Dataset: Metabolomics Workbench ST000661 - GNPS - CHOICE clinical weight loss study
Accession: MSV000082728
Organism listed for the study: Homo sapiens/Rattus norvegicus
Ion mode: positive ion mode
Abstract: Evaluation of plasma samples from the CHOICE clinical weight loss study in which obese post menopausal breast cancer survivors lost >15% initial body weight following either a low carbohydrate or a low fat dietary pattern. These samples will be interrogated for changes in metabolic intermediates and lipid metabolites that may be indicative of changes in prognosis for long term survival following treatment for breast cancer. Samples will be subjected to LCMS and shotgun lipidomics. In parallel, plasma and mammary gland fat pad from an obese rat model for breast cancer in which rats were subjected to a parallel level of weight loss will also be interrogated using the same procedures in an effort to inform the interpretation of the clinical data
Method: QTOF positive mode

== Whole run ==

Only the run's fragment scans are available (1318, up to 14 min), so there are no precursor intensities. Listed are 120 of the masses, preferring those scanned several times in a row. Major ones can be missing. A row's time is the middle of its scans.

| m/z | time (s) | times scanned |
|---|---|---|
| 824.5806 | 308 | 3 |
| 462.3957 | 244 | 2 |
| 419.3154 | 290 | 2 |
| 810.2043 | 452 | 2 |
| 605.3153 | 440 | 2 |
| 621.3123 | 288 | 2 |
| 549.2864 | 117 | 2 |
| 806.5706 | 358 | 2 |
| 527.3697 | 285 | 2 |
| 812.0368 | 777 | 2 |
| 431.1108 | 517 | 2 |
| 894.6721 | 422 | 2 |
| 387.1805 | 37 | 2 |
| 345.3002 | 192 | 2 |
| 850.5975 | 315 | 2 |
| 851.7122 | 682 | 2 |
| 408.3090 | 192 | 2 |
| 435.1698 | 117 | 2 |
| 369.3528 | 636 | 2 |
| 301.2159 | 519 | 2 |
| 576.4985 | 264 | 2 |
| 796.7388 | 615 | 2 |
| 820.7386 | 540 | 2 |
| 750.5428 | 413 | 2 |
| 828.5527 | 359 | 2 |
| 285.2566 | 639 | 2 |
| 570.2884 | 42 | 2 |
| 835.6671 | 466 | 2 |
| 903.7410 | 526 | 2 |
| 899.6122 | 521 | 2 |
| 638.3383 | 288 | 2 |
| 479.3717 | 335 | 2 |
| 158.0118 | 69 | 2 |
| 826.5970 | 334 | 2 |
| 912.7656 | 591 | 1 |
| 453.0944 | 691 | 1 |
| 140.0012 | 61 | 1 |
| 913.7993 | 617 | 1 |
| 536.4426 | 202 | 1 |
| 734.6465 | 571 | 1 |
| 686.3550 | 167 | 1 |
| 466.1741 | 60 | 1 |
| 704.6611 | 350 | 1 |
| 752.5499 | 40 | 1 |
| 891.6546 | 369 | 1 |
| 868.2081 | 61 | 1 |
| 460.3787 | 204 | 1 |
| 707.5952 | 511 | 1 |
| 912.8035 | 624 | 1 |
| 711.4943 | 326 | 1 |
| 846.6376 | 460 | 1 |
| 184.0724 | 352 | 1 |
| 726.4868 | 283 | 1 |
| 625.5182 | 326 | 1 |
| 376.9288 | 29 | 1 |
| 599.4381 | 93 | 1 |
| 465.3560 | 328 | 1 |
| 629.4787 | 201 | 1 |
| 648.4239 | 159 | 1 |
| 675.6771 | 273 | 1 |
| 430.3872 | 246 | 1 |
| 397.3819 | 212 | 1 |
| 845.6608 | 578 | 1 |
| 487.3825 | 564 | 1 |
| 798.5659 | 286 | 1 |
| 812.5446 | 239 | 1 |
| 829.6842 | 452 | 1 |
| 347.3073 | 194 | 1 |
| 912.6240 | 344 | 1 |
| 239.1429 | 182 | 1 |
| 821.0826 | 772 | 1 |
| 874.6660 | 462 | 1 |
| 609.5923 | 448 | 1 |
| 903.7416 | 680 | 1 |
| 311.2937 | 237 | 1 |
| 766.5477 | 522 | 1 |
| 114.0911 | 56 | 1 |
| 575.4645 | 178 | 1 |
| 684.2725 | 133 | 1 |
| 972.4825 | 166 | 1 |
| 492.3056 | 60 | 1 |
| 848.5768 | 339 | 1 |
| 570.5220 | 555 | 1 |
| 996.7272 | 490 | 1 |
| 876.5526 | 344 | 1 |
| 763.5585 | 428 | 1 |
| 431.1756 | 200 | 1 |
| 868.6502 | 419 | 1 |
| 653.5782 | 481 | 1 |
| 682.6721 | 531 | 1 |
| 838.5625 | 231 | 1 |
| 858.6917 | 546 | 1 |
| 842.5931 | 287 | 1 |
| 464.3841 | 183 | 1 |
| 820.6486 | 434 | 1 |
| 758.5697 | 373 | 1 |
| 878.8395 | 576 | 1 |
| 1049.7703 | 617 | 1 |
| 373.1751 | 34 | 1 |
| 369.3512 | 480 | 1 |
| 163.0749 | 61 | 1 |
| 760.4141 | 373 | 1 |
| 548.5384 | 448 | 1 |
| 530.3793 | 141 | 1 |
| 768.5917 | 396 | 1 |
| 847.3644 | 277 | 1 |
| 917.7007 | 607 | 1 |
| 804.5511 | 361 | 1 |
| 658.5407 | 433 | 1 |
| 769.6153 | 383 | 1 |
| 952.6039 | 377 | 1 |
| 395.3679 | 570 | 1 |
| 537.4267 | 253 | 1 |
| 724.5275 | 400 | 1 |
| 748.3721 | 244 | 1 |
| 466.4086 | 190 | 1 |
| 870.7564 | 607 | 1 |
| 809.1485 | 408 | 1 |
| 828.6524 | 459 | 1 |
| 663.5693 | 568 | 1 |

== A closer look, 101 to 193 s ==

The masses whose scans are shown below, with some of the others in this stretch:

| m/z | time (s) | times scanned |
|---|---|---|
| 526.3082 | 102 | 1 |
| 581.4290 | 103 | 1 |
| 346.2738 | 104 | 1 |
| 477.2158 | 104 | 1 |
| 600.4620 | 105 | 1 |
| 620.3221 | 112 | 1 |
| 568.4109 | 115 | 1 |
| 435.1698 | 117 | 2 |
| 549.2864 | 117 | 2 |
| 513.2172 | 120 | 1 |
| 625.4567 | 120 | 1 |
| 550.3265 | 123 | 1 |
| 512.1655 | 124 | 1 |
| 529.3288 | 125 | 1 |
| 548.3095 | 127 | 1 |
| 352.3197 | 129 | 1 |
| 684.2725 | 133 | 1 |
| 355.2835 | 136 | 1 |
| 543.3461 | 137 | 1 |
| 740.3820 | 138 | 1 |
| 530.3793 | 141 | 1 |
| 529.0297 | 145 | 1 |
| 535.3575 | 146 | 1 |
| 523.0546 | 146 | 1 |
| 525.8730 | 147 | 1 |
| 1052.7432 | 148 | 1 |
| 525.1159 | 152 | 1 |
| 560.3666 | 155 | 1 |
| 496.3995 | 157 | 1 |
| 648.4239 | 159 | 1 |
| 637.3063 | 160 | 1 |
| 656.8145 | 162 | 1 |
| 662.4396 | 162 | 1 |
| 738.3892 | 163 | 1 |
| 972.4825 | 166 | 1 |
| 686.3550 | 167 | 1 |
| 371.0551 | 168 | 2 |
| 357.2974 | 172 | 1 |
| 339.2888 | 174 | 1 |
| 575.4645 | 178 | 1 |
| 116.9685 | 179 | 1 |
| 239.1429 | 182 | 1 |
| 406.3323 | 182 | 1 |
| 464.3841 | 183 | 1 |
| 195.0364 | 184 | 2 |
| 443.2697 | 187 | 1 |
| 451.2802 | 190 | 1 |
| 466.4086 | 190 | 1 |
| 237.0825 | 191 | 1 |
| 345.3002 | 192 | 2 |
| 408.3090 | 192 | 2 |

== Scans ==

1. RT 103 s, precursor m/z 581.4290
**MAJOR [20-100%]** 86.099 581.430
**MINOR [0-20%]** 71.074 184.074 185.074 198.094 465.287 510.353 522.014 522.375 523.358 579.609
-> Ion formula probably C29H62N2O7P+. This scan alone may not settle the call.

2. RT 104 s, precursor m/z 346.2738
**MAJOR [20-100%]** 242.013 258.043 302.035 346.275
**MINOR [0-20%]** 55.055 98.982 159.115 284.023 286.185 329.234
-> Ion formula probably C22H36NO2+.

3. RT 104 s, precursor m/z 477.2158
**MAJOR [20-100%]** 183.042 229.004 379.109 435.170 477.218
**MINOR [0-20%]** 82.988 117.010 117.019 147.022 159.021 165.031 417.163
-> Ion formula probably C22H39O7P2+. Confidence 0.74. Likely class: Benzene and substituted derivatives.
Peak formulas, by exact mass: m/z 159.021 C6H8O3P+ | m/z 165.031 C5H10O4P+ | m/z 229.004 C5H11O6P2+ | m/z 379.109 C15H25O7P2+ (C7H14 lost) | m/z 435.170 C19H33O7P2+ (C3H6 lost) | m/z 477.218 C22H39O7P2+ (precursor)

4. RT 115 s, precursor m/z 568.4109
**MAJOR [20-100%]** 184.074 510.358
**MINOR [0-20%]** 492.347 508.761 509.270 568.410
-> Formula candidates: C34H54N3O4+, score 0.08.

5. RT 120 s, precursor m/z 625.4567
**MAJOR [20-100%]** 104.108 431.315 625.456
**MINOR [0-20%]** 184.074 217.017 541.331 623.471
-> Small ions: 104.108 C5H14NO+. Possible markers: 104.108 (choline). Formula candidates: C38H61N2O5+, score 0.09.

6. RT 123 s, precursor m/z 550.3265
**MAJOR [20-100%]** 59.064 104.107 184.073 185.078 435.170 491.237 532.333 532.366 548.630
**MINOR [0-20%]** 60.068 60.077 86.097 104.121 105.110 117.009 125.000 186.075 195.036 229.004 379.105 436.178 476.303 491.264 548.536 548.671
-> Small ions: 104.107 C5H14NO+, 86.097 C5H12N+. Possible markers: 104.107 (choline).

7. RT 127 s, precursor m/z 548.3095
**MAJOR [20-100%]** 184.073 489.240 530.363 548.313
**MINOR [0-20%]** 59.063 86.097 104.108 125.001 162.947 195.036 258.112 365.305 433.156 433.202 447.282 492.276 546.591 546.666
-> Small ions: 104.108 C5H14NO+, 86.097 C5H12N+. Possible markers: 104.108 (choline).

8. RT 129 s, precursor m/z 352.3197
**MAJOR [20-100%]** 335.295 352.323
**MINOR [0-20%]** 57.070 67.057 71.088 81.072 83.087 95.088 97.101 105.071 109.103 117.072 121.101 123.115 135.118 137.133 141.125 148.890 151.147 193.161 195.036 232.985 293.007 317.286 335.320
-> The ion is C22H42NO2+.

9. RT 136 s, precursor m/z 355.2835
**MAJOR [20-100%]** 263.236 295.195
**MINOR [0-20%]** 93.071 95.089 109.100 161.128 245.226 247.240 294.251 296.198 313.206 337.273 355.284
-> The ion is C21H39O4+. This scan alone may not settle the call. Some main peaks are unassigned, so the spectrum may be mixed.

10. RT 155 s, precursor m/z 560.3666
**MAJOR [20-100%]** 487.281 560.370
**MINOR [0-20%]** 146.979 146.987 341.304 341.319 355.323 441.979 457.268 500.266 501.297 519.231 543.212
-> Ion formula probably C27H56NNaO7P+. This ion alone may not settle the call. Confidence 0.51.
Peak formulas, by exact mass: m/z 341.304 C21H41O3+ | m/z 355.323 C22H43O3+ | m/z 457.268 C22H43NaO6P+ | m/z 487.281 C23H45NaO7P+ (C4H11N lost) | m/z 501.297 C24H47NaO7P+ (C3H9N lost) | m/z 560.370 C27H56NNaO7P+ (precursor)

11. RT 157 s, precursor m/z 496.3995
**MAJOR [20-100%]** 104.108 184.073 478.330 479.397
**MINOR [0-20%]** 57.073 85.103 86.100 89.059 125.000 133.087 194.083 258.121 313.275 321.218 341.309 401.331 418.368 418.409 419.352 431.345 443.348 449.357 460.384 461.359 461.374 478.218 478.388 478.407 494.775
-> Mass differences fit H2O to 478.388. Small ions: 133.087 C6H13O3+.

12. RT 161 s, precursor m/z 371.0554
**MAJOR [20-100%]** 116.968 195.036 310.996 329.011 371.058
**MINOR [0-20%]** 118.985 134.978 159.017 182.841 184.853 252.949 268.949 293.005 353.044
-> Likely metal adduct ion. Confidence 0.78.

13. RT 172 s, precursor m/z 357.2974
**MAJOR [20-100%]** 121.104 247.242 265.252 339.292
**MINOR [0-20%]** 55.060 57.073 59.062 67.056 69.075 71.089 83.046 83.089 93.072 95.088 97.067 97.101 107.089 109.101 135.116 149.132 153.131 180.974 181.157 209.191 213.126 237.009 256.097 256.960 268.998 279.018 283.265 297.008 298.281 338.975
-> C21H41O4+; most likely C21H40O4 as [M+H]+. No structure assigned. This scan alone may not settle the call. Confidence 0.91.
Peak formulas, by exact mass: m/z 97.101 C7H13+ | m/z 149.132 C11H17+ | m/z 247.242 C18H31+ | m/z 265.252 C18H33O+ (C3H8O3 lost) | m/z 283.265 C18H35O2+ (C3H6O2 lost) | m/z 339.292 C21H39O3+ (H2O lost)

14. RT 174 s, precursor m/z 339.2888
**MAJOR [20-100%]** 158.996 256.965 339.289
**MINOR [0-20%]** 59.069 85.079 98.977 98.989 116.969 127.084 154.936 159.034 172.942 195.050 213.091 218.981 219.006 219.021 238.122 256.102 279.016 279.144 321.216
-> Ion formula probably C21H39O3+. This scan alone may not settle the call.

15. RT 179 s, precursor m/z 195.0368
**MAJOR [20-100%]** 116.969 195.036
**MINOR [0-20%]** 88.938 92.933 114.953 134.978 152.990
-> Likely inorganic or metal-containing ion. Confidence 0.80.

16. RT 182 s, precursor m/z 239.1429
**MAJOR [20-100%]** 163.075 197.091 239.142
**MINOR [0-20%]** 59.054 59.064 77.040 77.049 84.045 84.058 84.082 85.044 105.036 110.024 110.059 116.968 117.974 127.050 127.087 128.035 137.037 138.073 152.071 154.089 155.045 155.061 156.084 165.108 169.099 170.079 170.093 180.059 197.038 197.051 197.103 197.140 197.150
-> Unknown.

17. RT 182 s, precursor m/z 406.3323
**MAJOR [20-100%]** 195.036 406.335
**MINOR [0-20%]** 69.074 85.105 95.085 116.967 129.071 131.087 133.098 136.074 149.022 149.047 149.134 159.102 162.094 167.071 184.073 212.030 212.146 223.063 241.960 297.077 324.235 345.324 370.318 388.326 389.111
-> Ion formula probably C25H44NO3+.

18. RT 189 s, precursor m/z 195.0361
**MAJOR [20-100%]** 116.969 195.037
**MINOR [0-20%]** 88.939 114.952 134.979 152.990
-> Likely inorganic or metal-containing ion. Confidence 0.80.

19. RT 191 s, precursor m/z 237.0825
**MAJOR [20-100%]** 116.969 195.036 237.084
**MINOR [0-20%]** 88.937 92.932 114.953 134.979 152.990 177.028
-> Likely inorganic or metal-containing ion. Confidence 0.93.

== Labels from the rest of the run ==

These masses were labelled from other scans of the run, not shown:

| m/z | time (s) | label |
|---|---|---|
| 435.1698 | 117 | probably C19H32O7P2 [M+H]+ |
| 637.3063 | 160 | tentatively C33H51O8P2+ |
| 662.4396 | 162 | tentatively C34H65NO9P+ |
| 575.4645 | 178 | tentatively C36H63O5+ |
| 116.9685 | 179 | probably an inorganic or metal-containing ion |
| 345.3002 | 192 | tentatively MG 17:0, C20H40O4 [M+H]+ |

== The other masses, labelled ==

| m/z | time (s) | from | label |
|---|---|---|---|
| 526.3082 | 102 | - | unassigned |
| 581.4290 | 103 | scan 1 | tentatively C29H62N2O7P+ |
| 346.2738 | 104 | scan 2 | tentatively C22H36NO2+ |
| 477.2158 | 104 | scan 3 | tentatively C22H39O7P2+ |
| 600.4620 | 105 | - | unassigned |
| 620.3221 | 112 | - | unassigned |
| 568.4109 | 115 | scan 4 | unassigned |
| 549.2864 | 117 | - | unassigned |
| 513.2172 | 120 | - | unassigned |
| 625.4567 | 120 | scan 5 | unassigned |
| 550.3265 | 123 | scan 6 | unassigned |
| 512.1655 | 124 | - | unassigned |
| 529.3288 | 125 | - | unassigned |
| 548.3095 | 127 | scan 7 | unassigned |
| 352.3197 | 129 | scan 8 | probably C22H42NO2+ |
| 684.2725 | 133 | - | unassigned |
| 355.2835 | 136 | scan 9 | probably C21H39O4+ (the spectrum may be mixed) |
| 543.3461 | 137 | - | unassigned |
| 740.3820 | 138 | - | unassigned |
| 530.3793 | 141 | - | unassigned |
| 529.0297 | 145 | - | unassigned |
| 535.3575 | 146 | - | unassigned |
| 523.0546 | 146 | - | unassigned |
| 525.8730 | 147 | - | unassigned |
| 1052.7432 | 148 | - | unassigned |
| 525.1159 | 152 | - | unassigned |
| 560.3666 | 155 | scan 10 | tentatively C27H56NNaO7P+ |
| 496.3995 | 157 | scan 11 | unassigned |
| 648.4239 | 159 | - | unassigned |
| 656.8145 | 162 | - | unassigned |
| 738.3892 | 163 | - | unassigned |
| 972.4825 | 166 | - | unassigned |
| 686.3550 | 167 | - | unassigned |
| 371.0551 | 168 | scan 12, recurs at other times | probably a metal adduct ion (perhaps background, or a peak's tail) |
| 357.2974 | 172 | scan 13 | probably C21H40O4 [M+H]+ |
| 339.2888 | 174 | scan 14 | tentatively C21H39O3+ |
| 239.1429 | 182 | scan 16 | unassigned |
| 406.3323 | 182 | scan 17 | tentatively C25H44NO3+ |
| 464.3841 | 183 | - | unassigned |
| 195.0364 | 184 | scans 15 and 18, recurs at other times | probably an inorganic or metal-containing ion (perhaps background, or a peak's tail) |
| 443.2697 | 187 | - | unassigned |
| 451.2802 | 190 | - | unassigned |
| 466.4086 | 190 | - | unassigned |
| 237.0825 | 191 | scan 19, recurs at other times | probably an inorganic or metal-containing ion (perhaps background, or a peak's tail) |
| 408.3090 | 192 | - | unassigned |